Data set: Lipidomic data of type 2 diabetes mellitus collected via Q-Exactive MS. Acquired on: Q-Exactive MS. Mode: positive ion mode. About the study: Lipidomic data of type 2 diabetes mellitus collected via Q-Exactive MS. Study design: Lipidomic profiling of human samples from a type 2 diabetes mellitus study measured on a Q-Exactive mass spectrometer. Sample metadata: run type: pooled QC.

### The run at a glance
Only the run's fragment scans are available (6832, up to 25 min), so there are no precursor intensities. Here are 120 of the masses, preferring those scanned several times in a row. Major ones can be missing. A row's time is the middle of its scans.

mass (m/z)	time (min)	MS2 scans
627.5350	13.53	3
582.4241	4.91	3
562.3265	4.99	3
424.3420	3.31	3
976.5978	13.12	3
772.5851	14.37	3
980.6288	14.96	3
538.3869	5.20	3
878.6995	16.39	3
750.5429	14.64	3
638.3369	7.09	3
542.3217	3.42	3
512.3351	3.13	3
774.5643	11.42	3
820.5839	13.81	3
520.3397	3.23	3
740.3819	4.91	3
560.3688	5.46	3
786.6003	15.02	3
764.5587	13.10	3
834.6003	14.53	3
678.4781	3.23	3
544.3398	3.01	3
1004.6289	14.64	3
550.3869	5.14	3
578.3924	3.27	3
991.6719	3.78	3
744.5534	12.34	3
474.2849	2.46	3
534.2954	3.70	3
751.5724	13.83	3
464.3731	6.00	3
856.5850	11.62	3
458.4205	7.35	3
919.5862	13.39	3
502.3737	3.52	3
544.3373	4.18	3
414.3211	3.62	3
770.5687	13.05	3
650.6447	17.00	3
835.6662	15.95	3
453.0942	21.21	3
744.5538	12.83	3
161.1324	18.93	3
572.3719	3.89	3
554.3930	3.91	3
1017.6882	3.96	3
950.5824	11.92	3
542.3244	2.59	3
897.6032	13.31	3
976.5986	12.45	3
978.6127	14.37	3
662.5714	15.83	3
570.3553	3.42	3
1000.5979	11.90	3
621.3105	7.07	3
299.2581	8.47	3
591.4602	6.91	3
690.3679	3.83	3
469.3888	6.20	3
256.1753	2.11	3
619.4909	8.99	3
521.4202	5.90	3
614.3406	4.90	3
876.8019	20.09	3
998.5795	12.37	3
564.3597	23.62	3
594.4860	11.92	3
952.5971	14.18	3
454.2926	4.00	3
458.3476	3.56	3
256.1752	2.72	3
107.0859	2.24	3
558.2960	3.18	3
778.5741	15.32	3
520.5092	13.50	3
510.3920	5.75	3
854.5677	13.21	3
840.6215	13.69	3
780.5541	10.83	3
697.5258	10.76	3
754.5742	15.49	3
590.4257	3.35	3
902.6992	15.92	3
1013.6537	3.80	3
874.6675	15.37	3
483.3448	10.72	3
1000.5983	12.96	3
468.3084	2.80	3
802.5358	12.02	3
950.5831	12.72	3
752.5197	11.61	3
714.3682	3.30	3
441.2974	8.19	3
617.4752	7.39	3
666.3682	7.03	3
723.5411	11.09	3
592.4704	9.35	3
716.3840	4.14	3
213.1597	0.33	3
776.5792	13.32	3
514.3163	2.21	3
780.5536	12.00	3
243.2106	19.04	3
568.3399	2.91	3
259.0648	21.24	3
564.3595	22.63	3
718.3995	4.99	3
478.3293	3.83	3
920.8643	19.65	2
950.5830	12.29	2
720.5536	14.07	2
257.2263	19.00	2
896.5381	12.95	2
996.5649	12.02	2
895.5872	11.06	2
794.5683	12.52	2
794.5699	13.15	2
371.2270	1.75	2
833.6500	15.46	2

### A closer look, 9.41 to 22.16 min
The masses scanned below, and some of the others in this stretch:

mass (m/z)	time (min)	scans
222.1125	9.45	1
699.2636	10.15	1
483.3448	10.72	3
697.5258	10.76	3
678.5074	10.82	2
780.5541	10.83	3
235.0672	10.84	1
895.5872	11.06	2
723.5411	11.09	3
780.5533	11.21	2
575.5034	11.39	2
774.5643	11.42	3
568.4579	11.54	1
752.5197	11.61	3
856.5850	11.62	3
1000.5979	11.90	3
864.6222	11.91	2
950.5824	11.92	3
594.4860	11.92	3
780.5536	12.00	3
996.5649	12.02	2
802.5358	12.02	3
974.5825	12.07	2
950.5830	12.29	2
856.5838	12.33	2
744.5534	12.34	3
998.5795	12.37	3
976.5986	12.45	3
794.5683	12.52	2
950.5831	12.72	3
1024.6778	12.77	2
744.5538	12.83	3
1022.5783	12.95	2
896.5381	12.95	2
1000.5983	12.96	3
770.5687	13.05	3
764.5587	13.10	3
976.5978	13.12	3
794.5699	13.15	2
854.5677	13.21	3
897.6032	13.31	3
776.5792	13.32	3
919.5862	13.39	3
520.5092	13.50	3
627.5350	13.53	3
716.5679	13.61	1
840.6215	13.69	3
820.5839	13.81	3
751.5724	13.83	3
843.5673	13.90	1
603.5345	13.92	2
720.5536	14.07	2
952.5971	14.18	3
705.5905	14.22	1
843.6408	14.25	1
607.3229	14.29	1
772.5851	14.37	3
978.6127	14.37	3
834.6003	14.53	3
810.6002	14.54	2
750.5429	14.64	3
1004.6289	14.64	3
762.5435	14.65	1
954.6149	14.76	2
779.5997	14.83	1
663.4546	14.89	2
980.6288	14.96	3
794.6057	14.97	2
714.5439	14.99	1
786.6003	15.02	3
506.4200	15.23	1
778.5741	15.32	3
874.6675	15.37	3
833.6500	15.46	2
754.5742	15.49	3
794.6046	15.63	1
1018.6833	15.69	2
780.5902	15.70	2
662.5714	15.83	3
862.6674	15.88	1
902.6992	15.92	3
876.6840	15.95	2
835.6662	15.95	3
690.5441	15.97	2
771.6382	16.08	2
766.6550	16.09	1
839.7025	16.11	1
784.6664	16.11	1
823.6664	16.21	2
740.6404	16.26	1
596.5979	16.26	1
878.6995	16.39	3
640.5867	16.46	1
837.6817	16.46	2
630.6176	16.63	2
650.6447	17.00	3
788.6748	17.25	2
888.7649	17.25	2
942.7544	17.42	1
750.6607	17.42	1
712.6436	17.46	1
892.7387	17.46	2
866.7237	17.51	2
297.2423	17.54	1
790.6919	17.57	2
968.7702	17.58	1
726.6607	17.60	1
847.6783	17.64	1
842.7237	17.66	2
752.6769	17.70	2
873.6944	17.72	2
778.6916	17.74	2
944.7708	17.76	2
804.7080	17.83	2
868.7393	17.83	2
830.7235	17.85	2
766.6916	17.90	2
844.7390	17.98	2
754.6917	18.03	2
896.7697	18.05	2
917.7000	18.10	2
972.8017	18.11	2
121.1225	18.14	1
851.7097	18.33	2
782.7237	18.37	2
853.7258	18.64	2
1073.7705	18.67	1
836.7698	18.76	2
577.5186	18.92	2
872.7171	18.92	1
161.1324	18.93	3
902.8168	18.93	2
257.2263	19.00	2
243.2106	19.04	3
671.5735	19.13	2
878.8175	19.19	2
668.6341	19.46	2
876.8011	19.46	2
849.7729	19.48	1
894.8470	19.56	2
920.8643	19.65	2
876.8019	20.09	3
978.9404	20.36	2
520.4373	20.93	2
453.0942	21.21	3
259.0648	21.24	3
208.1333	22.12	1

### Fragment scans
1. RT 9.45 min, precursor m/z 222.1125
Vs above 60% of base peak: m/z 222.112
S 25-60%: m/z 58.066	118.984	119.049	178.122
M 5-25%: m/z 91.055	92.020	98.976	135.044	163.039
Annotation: Composition C12H16NO3+; not identified further.
Annotated peaks: 222.112 C12H16NO3+ (precursor) | 178.122 C11H16NO+ (CO2 lost) | 163.039 C9H7O3+ (C3H9N lost) | 135.044 C8H7O2+ (C4H9NO lost) | 119.049 C8H7O+ | 91.055 C7H7+ | 58.066 C3H8N+

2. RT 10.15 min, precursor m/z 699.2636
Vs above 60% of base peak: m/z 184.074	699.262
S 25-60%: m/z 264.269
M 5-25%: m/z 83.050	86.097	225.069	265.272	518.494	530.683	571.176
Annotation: Formula candidates: C35H40N4NaO10+ 0.11. By mass alone: 86.097 C5H12N+, 83.050 C5H7O+.

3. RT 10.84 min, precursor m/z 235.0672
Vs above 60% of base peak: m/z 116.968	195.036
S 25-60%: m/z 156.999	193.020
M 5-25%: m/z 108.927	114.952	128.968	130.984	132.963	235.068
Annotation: Losses from the precursor: C3H6 to 193.020.

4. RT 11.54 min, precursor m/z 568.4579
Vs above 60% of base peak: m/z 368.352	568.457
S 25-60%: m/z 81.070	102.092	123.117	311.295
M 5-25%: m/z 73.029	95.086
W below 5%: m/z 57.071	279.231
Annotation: Ion C33H62NO6+, likely [M+H]+ of C33H61NO6; structure open. Class: Fatty Acyls.
Chance of each structure for C33H61NO6 [M+H]+: CCCCCCCCCCCCCCCCCC(=O)OCCN1C(C)(C)CC(OC(=O)CCC(=O)O)CC1(C)C (in silico) 0.22 | not listed 0.78
Annotated peaks: 568.457 C33H62NO6+ (precursor) | 368.352 C23H46NO2+ | 311.295 C20H39O2+ | 123.117 C9H15+ | 102.092 C5H12NO+ | 95.086 C7H11+ | 81.070 C6H9+ | 73.029 C3H5O2+ | 57.071 C4H9+

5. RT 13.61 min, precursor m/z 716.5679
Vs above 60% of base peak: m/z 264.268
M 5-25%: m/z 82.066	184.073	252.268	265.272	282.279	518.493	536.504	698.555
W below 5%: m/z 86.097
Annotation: Lipid HexCer 34:1;O3 (C40H77NO9, [M+H]+), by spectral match.
Annotated peaks: 536.504 C34H66NO3+ | 282.279 C18H36NO+

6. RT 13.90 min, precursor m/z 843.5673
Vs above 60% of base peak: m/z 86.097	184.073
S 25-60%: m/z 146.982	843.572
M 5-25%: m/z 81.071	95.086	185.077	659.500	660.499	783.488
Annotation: Best ion formula, uncertain: C47H82NNaO8P+. The selected precursor is its M+1 isotope peak.

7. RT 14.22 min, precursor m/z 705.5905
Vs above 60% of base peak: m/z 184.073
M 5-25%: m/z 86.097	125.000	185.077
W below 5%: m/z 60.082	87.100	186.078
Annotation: sphingomyelin; SM 34:0;O2; C39H81N2O6P; [M+H]+.
Annotated peaks: 184.073 C5H15NO4P+ | 125.000 C2H6O4P+ | 86.097 C5H12N+ | 60.082 C3H10N+

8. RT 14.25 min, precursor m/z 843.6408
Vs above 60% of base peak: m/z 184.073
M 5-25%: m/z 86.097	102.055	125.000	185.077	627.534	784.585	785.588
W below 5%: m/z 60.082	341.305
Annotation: By mass alone: 102.055 C4H8NO2+, 86.097 C5H12N+.

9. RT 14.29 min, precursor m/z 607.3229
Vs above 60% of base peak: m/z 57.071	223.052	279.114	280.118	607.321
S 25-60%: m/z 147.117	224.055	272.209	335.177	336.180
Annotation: Unassigned.

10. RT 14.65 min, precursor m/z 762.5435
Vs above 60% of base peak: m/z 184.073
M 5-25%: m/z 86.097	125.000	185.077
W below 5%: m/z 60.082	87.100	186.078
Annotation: ether phosphatidylcholine; PC O-36:7; C44H76NO7P; [M+H]+. Only the total of carbons and double bonds is known.
Annotated peaks: 184.073 C5H15NO4P+ | 125.000 C2H6O4P+ | 86.097 C5H12N+

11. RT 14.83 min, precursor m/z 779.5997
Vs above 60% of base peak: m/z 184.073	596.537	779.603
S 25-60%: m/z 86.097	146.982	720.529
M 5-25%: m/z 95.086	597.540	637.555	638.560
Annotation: Composition C43H85N2NaO6P+; not identified further. Class: Sphingolipids.
Annotated peaks: 779.603 C43H85N2NaO6P+ (precursor) | 146.982 C2H5NaO4P+ | 95.086 C7H11+ | 86.097 C5H12N+

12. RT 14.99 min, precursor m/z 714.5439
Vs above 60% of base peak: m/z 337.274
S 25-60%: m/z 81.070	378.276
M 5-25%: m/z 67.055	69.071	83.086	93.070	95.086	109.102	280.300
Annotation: Best ion formula, uncertain: C40H77NO7P+.
Annotated peaks: 337.274 C21H37O3+ | 280.300 C19H38N+ | 109.102 C8H13+ | 95.086 C7H11+ | 93.070 C7H9+ | 83.086 C6H11+ | 81.070 C6H9+ | 69.071 C5H9+ | 67.055 C5H7+

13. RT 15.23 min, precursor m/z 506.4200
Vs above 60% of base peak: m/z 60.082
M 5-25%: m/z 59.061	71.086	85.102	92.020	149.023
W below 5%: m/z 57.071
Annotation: Best ion formula, uncertain: C31H56NO4+. The call may need more than this one scan.
Annotated peaks: 149.023 C8H5O3+ | 85.102 C6H13+ | 71.086 C5H11+

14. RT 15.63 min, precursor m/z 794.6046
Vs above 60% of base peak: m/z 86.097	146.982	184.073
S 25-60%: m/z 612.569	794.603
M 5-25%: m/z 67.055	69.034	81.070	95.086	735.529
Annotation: Composition C44H86NNaO7P+; not identified further. Class: Glycerophospholipids. This ion alone may not settle the call.
Annotated peaks: 794.603 C44H86NNaO7P+ (precursor) | 146.982 C2H5NaO4P+ | 95.086 C7H11+ | 86.097 C5H12N+ | 81.070 C6H9+ | 69.034 C4H5O+ | 67.055 C5H7+

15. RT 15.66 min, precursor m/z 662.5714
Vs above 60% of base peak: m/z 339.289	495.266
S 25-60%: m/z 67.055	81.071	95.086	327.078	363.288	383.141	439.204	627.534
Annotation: Best ion formula, uncertain: C41H76NO5+.
Annotated peaks: 339.289 C21H39O3+ | 95.086 C7H11+ | 81.071 C6H9+ | 67.055 C5H7+

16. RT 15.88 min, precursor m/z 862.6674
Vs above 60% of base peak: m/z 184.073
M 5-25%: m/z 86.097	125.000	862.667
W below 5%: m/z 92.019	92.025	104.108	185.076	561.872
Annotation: Best ion formula, uncertain: C51H93NO7P+. Class: Glycerophospholipids.
Annotated peaks: 862.667 C51H93NO7P+ (precursor) | 184.073 C5H15NO4P+ | 125.000 C2H6O4P+ | 86.097 C5H12N+

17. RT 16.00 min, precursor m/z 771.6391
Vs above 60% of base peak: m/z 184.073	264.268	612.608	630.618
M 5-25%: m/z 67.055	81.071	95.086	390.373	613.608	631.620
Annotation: Composition C44H88N2O6P+; not identified further. Class: Organic phosphoric acids and derivatives.
Annotated peaks: 630.618 C42H80NO2+ | 390.373 C26H48NO+ | 184.073 C5H15NO4P+ | 95.086 C7H11+ | 81.071 C6H9+ | 67.055 C5H7+

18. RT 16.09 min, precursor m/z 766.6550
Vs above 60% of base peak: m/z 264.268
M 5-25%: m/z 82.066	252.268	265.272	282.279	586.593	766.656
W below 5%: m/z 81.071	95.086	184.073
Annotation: Ion C46H88NO7+, likely [M+H-H2O]+ of C46H89NO8; structure open.
Annotated peaks: 766.656 C46H88NO7+ (precursor) | 586.593 C40H76NO+ | 282.279 C18H36NO+ | 264.268 C18H34N+ | 252.268 C17H34N+ | 82.066 C5H8N+

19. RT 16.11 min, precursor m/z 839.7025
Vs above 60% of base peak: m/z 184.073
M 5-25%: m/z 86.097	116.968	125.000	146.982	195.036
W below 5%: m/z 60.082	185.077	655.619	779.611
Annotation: Ion C49H96N2O6P+, likely [M+H]+ of C49H95N2O6P; structure open.
Annotated peaks: 184.073 C5H15NO4P+ | 125.000 C2H6O4P+ | 86.097 C5H12N+

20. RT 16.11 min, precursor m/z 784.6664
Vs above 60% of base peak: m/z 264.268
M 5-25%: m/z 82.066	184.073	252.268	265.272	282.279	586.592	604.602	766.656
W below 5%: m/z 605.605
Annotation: Appears at about the same time as scan 18, and together they fit one molecule, C46H89NO8, as [M+H-H2O]+ there and [M+H]+ here. Lipid: HexCer 18:1;O2/22:0 (C46H89NO8, [M+H]+).
Annotated peaks: 766.656 C46H88NO7+ (H2O lost) | 586.592 C40H76NO+ | 282.279 C18H36NO+ | 252.268 C17H34N+ | 82.066 C5H8N+

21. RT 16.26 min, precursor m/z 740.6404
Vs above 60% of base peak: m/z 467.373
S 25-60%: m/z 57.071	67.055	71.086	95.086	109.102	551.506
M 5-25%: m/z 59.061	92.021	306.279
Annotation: Ion C44H86NO7+, likely [M+NH4]+ of C44H82O7; structure open. Class: Glycerolipids.
Annotated peaks: 551.506 C35H67O4+ | 109.102 C8H13+ | 95.086 C7H11+ | 71.086 C5H11+ | 67.055 C5H7+ | 57.071 C4H9+

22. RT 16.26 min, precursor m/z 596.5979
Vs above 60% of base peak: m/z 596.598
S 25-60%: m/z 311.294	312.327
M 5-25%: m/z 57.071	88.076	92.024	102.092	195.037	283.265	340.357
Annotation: Composition C38H78NO3+; not identified further.
Annotated peaks: 596.598 C38H78NO3+ (precursor) | 340.357 C22H46NO+ | 312.327 C20H42NO+ | 283.265 C18H35O2+ | 57.071 C4H9+

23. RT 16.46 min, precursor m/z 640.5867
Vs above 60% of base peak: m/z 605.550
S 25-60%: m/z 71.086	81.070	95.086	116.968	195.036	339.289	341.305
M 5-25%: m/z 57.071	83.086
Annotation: Composition C39H78NO5+; not identified further. Class: Glycerolipids.
Annotated peaks: 339.289 C21H39O3+ | 95.086 C7H11+ | 83.086 C6H11+ | 81.070 C6H9+ | 71.086 C5H11+ | 57.071 C4H9+

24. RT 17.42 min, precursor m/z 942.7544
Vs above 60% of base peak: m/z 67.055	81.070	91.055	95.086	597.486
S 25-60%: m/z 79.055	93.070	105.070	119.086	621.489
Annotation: triacylglycerol; TG 58:11; C61H96O6; [M+NH4]+.
Annotated peaks: 621.489 C41H65O4+ | 119.086 C9H11+ | 105.070 C8H9+ | 95.086 C7H11+ | 93.070 C7H9+ | 91.055 C7H7+ | 81.070 C6H9+ | 79.055 C6H7+ | 67.055 C5H7+

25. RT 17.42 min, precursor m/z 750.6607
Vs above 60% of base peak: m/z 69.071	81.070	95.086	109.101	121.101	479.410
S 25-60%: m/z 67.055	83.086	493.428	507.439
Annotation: Composition C46H88NO6+; not identified further. Class: Glycerolipids.
Annotated peaks: 493.428 C31H57O4+ | 479.410 C30H55O4+ | 121.101 C9H13+ | 109.101 C8H13+ | 95.086 C7H11+ | 83.086 C6H11+ | 81.070 C6H9+ | 69.071 C5H9+ | 67.055 C5H7+

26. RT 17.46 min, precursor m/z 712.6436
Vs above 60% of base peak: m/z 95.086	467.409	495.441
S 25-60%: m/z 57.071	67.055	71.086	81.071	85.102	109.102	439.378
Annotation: Level 3: TG 40:0 | C43H82O6 | [M+NH4]+.
Annotated peaks: 467.409 C29H55O4+ | 439.378 C27H51O4+ | 109.102 C8H13+ | 95.086 C7H11+ | 85.102 C6H13+ | 81.071 C6H9+ | 71.086 C5H11+ | 67.055 C5H7+ | 57.071 C4H9+

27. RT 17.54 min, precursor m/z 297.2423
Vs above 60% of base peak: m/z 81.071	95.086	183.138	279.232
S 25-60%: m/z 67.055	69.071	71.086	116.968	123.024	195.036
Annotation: Composition C18H33O3+; not identified further.
Annotated peaks: 183.138 C11H19O2+ | 95.086 C7H11+ | 81.071 C6H9+ | 71.086 C5H11+ | 69.071 C5H9+ | 67.055 C5H7+

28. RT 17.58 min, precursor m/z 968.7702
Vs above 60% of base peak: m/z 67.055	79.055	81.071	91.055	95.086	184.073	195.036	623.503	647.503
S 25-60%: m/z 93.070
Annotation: Precursor ion composition C63H102NO6+; no structure assigned.
Annotated peaks: 623.503 C41H67O4+ | 95.086 C7H11+ | 93.070 C7H9+ | 91.055 C7H7+ | 81.071 C6H9+ | 79.055 C6H7+ | 67.055 C5H7+

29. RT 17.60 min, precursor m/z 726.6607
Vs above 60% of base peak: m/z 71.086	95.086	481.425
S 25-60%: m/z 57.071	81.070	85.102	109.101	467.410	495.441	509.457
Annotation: Lipid: TG 41:0 (C44H84O6, [M+NH4]+).
Annotated peaks: 509.457 C32H61O4+ | 495.441 C31H59O4+ | 467.410 C29H55O4+ | 109.101 C8H13+ | 95.086 C7H11+ | 85.102 C6H13+ | 81.070 C6H9+ | 71.086 C5H11+ | 57.071 C4H9+

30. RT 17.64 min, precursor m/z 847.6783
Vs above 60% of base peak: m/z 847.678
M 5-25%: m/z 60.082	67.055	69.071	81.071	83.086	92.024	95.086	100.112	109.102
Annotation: Best ion formula, uncertain: C53H92NaO6+.
Annotated peaks: 847.678 C53H92NaO6+ (precursor) | 109.102 C8H13+ | 95.086 C7H11+ | 83.086 C6H11+ | 81.071 C6H9+ | 69.071 C5H9+ | 67.055 C5H7+

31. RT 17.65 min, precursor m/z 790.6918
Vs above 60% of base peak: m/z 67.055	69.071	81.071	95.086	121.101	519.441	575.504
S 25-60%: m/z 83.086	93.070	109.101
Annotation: triacylglycerol; TG 46:3; C49H88O6; [M+NH4]+.
Annotated peaks: 575.504 C37H67O4+ | 519.441 C33H59O4+ | 121.101 C9H13+ | 109.101 C8H13+ | 95.086 C7H11+ | 93.070 C7H9+ | 83.086 C6H11+ | 81.071 C6H9+ | 69.071 C5H9+ | 67.055 C5H7+

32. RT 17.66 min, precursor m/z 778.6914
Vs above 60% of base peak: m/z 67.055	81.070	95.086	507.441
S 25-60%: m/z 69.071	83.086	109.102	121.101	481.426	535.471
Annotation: Lipid: TG 45:2 (C48H88O6, [M+NH4]+).
Annotated peaks: 507.441 C32H59O4+ | 481.426 C30H57O4+ | 121.101 C9H13+ | 109.102 C8H13+ | 95.086 C7H11+ | 83.086 C6H11+ | 81.070 C6H9+ | 69.071 C5H9+ | 67.055 C5H7+

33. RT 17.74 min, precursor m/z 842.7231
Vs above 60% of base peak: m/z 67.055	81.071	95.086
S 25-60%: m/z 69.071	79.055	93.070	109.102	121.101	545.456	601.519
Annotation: triacylglycerol; TG 50:5; C53H92O6; [M+NH4]+. Only the total of carbons and double bonds is known.
Annotated peaks: 601.519 C39H69O4+ | 121.101 C9H13+ | 109.102 C8H13+ | 95.086 C7H11+ | 93.070 C7H9+ | 81.071 C6H9+ | 79.055 C6H7+ | 69.071 C5H9+ | 67.055 C5H7+

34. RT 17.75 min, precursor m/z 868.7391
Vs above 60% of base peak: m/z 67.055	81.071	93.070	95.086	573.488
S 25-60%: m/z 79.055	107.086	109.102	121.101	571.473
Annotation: Lipid: TG 52:6 (C55H94O6, [M+NH4]+).
Annotated peaks: 573.488 C37H65O4+ | 571.473 C37H63O4+ | 121.101 C9H13+ | 109.102 C8H13+ | 107.086 C8H11+ | 95.086 C7H11+ | 93.070 C7H9+ | 81.071 C6H9+ | 79.055 C6H7+ | 67.055 C5H7+

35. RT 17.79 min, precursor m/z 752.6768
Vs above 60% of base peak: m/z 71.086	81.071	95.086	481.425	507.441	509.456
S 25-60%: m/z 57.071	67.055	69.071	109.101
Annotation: [M+NH4]+ of TG 43:1, C46H86O6 (rule-based lipid annotation).
Annotated peaks: 507.441 C32H59O4+ | 109.101 C8H13+ | 95.086 C7H11+ | 81.071 C6H9+ | 71.086 C5H11+ | 69.071 C5H9+ | 67.055 C5H7+ | 57.071 C4H9+

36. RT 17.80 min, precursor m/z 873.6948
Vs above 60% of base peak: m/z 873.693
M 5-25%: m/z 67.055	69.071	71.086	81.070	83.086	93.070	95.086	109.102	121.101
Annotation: Best ion formula, uncertain: C55H94NaO6+.
Annotated peaks: 873.693 C55H94NaO6+ (precursor) | 121.101 C9H13+ | 109.102 C8H13+ | 95.086 C7H11+ | 93.070 C7H9+ | 83.086 C6H11+ | 81.070 C6H9+ | 71.086 C5H11+ | 69.071 C5H9+ | 67.055 C5H7+

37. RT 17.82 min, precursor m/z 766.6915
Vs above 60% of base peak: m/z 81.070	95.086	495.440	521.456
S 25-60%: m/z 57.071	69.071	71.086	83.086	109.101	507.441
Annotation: Composition C47H92NO6+; not identified further. Class: Glycerolipids.
Annotated peaks: 109.101 C8H13+ | 95.086 C7H11+ | 83.086 C6H11+ | 81.070 C6H9+ | 71.086 C5H11+ | 69.071 C5H9+ | 57.071 C4H9+

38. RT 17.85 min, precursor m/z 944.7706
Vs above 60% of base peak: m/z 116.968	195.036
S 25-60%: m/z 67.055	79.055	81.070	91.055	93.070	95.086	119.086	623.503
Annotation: [M+NH4]+ of TG 58:10, C61H98O6 (rule-based lipid annotation).
Annotated peaks: 119.086 C9H11+ | 95.086 C7H11+ | 93.070 C7H9+ | 91.055 C7H7+ | 81.070 C6H9+ | 79.055 C6H7+ | 67.055 C5H7+

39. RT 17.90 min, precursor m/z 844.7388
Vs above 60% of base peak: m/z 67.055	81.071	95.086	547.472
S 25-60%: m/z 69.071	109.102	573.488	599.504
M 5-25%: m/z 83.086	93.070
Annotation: triacylglycerol; TG 50:4; C53H94O6; [M+NH4]+.
Annotated peaks: 599.504 C39H67O4+ | 573.488 C37H65O4+ | 547.472 C35H63O4+ | 109.102 C8H13+ | 95.086 C7H11+ | 93.070 C7H9+ | 83.086 C6H11+ | 81.071 C6H9+ | 69.071 C5H9+ | 67.055 C5H7+

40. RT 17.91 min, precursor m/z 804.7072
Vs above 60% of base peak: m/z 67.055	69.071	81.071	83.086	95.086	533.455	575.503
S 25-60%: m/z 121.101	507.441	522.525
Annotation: Composition C50H94NO6+; not identified further. Class: Glycerolipids.
Annotated peaks: 522.525 C34H68NO2+ | 507.441 C32H59O4+ | 121.101 C9H13+ | 95.086 C7H11+ | 83.086 C6H11+ | 81.071 C6H9+ | 69.071 C5H9+ | 67.055 C5H7+

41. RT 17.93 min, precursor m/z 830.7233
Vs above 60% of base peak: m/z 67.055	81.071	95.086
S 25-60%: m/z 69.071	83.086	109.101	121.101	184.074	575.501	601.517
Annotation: Level 3: TG 49:4 | C52H92O6 | [M+NH4]+.
Annotated peaks: 121.101 C9H13+ | 109.101 C8H13+ | 95.086 C7H11+ | 83.086 C6H11+ | 81.071 C6H9+ | 69.071 C5H9+ | 67.055 C5H7+

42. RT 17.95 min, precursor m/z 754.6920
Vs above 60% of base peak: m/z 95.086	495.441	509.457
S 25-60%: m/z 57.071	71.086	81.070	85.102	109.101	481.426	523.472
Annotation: [M+NH4]+ of TG 43:0, C46H88O6 (rule-based lipid annotation).
Annotated peaks: 523.472 C33H63O4+ | 509.457 C32H61O4+ | 495.441 C31H59O4+ | 481.426 C30H57O4+ | 109.101 C8H13+ | 95.086 C7H11+ | 85.102 C6H13+ | 81.070 C6H9+ | 71.086 C5H11+ | 57.071 C4H9+

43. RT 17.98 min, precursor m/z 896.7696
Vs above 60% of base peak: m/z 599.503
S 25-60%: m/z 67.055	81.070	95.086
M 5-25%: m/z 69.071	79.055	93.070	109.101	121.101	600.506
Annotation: [M+NH4]+ of TG 54:6, C57H98O6 (rule-based lipid annotation).
Annotated peaks: 121.101 C9H13+ | 109.101 C8H13+ | 95.086 C7H11+ | 93.070 C7H9+ | 81.070 C6H9+ | 79.055 C6H7+ | 69.071 C5H9+ | 67.055 C5H7+

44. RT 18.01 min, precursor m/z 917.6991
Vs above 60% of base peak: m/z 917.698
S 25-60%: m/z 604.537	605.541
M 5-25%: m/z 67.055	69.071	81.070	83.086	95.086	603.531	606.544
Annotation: Appears at about the same time as scan 43, and the two masses fit one molecule, C57H98O6, as [M+NH4]+ there and [M+K]+ here. The ion is then C57H98KO6+.
Annotated peaks: 917.698 C57H98KO6+ (precursor) | 604.537 C41H73K+• | 95.086 C7H11+ | 83.086 C6H11+ | 81.070 C6H9+ | 69.071 C5H9+ | 67.055 C5H7+

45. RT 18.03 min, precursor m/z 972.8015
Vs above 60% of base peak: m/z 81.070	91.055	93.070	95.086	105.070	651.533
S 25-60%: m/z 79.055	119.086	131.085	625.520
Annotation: Composition C63H106NO6+; not identified further. Class: Glycerolipids.
Annotated peaks: 625.520 C41H69O4+ | 131.085 C10H11+ | 119.086 C9H11+ | 105.070 C8H9+ | 95.086 C7H11+ | 93.070 C7H9+ | 91.055 C7H7+ | 81.070 C6H9+ | 79.055 C6H7+

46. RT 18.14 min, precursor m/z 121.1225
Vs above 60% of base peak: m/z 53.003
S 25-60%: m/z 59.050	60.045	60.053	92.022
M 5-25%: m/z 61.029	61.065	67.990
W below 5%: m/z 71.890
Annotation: By mass alone: 61.065 C3H9O+.

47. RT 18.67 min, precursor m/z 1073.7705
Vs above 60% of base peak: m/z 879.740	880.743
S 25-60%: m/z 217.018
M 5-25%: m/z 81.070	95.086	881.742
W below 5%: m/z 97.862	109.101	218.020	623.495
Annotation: By mass alone: 95.086 C7H11+, 81.070 C6H9+.

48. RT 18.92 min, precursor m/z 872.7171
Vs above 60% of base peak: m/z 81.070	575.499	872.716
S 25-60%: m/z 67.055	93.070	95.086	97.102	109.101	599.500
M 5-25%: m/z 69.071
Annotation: By mass alone: 109.101 C8H13+, 97.102 C7H13+, 95.086 C7H11+, 93.070 C7H9+, 81.070 C6H9+, 69.071 C5H9+, 67.055 C5H7+.

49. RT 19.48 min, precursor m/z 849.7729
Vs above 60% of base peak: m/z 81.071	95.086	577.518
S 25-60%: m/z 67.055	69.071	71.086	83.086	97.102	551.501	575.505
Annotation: Best ion formula, uncertain: C53H102NO6+.

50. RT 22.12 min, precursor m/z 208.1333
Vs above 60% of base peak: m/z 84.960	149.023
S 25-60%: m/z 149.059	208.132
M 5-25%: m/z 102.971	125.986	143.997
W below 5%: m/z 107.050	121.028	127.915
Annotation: Best ion formula, uncertain: C12H18NO2+. Some main peaks are unassigned, so the spectrum may be mixed.

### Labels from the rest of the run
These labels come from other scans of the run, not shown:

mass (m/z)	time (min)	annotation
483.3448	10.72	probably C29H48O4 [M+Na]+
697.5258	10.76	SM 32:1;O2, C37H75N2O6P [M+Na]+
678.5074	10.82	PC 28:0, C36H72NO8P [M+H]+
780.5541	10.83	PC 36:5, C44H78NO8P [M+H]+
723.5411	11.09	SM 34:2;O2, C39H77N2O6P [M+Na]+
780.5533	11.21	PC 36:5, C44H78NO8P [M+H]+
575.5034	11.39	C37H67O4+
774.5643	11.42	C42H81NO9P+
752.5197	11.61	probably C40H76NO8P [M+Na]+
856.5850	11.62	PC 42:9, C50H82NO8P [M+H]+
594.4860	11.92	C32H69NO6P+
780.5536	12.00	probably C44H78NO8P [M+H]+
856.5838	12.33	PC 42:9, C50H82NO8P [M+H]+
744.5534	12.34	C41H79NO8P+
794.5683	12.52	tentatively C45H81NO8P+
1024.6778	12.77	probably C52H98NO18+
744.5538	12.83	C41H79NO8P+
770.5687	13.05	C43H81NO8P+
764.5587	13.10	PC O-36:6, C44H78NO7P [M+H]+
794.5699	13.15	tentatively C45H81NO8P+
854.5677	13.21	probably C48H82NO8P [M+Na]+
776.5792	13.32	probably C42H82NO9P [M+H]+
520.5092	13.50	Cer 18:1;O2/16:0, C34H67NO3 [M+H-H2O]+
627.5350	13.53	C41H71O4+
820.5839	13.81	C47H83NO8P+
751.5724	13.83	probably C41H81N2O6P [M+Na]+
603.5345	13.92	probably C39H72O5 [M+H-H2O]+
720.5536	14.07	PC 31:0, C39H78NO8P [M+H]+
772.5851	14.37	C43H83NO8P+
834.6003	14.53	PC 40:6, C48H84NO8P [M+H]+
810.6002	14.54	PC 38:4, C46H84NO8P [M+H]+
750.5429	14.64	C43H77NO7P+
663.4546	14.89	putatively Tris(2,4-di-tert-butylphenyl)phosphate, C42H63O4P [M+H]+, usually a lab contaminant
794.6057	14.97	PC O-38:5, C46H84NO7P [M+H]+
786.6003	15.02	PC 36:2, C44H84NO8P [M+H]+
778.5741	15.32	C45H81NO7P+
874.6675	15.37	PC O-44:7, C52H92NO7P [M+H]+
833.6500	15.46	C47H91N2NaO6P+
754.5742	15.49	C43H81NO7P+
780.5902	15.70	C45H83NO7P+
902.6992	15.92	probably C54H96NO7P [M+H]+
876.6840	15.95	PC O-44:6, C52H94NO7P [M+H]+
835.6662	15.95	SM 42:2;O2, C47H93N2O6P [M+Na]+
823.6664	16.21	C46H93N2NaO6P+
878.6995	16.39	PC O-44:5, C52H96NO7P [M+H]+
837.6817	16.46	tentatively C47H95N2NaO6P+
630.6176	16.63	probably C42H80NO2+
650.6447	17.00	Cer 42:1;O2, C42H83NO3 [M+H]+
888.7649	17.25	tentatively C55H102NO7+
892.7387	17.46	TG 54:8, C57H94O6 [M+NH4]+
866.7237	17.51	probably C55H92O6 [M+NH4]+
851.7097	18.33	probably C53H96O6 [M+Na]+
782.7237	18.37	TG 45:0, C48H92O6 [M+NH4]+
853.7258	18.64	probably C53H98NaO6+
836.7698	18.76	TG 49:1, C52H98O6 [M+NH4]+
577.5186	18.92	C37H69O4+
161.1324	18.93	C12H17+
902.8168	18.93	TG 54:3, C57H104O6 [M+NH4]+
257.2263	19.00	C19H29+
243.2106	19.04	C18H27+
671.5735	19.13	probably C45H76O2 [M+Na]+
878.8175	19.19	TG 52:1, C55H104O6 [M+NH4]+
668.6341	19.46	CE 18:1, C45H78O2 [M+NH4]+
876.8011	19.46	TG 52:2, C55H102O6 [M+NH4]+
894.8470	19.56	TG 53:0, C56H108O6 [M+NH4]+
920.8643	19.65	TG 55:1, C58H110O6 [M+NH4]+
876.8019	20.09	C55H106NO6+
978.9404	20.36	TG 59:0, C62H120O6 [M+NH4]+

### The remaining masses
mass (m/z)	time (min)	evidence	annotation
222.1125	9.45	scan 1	C12H16NO3+
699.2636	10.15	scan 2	unassigned
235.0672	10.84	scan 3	unassigned
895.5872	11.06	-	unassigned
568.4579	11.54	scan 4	probably C33H61NO6 [M+H]+
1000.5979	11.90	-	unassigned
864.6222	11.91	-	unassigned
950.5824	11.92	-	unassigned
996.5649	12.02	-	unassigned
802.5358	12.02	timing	probably [M+Na]+ of the molecule that gives 780.5536 (C44H78NO8P)
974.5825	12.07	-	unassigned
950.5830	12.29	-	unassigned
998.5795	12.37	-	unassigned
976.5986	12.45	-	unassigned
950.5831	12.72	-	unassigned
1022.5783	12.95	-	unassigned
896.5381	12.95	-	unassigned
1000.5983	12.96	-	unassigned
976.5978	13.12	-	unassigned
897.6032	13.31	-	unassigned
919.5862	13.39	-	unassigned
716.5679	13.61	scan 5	putatively HexCer 34:1;O3, C40H77NO9 [M+H]+
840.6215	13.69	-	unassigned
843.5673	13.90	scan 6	perhaps an isotope peak of C47H82NNaO8P+
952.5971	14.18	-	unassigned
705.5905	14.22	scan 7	SM 34:0;O2, C39H81N2O6P [M+H]+
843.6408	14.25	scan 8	unassigned
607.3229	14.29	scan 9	unassigned
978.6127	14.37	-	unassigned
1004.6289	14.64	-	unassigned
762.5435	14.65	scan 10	PC O-36:7, C44H76NO7P [M+H]+
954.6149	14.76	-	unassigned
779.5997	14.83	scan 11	C43H85N2NaO6P+
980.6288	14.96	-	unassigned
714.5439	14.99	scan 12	tentatively C40H77NO7P+
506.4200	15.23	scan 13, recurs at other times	tentatively C31H56NO4+ (perhaps background, or a peak's tail)
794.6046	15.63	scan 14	probably C44H86NNaO7P+
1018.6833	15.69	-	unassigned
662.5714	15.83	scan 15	tentatively C41H76NO5+
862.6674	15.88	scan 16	tentatively C51H93NO7P+
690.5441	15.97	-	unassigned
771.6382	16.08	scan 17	C44H88N2O6P+
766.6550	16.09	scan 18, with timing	probably [M+H-H2O]+ of the molecule that gives 784.6664 (HexCer 18:1;O2/22:0)
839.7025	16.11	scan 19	probably C49H95N2O6P [M+H]+
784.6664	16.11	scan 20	HexCer 18:1;O2/22:0, C46H89NO8 [M+H]+
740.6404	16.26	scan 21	probably C44H82O7 [M+NH4]+
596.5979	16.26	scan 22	C38H78NO3+
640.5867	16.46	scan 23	C39H78NO5+
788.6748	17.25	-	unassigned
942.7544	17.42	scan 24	TG 58:11, C61H96O6 [M+NH4]+
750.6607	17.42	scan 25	C46H88NO6+
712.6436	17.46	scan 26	TG 40:0, C43H82O6 [M+NH4]+
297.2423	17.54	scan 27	C18H33O3+
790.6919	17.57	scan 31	TG 46:3, C49H88O6 [M+NH4]+
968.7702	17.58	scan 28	C63H102NO6+
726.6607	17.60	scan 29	TG 41:0, C44H84O6 [M+NH4]+
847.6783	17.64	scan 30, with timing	probably [M+Na]+ of the molecule that gives 842.7237 (TG 50:5)
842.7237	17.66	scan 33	TG 50:5, C53H92O6 [M+NH4]+
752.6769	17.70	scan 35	TG 43:1, C46H86O6 [M+NH4]+
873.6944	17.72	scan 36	tentatively C55H94NaO6+
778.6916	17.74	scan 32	TG 45:2, C48H88O6 [M+NH4]+
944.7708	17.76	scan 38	TG 58:10, C61H98O6 [M+NH4]+
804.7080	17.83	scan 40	C50H94NO6+
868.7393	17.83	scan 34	TG 52:6, C55H94O6 [M+NH4]+
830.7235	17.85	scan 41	TG 49:4, C52H92O6 [M+NH4]+
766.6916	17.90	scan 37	C47H92NO6+
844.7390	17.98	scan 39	TG 50:4, C53H94O6 [M+NH4]+
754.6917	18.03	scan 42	TG 43:0, C46H88O6 [M+NH4]+
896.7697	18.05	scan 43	TG 54:6, C57H98O6 [M+NH4]+
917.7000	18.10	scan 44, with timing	probably [M+K]+ of the molecule that gives 896.7697 (TG 54:6)
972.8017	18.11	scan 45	C63H106NO6+
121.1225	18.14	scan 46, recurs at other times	unassigned (perhaps background, or a peak's tail)
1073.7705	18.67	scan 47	unassigned
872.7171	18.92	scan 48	unassigned
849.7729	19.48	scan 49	perhaps an isotope peak of C53H102NO6+
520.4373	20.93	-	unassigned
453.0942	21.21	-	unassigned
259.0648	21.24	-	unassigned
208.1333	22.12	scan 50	tentatively C12H18NO2+ (the spectrum may be mixed)

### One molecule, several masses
- At 12.00 min, 2 masses probably come from one molecule, C44H78NO8P: 780.5536 [M+H]+ and 802.5358 [M+Na]+.
- At 16.11 min, 2 masses probably come from one molecule, HexCer 18:1;O2/22:0 (C46H89NO8): 784.6664 [M+H]+ and 766.6550 [M+H-H2O]+.
- At 17.66 min, 2 masses probably come from one molecule, TG 50:5 (C53H92O6): 842.7237 [M+NH4]+ and 847.6783 [M+Na]+.
- At 18.05 min, 2 masses probably come from one molecule, TG 54:6 (C57H98O6): 896.7697 [M+NH4]+ and 917.7000 [M+K]+.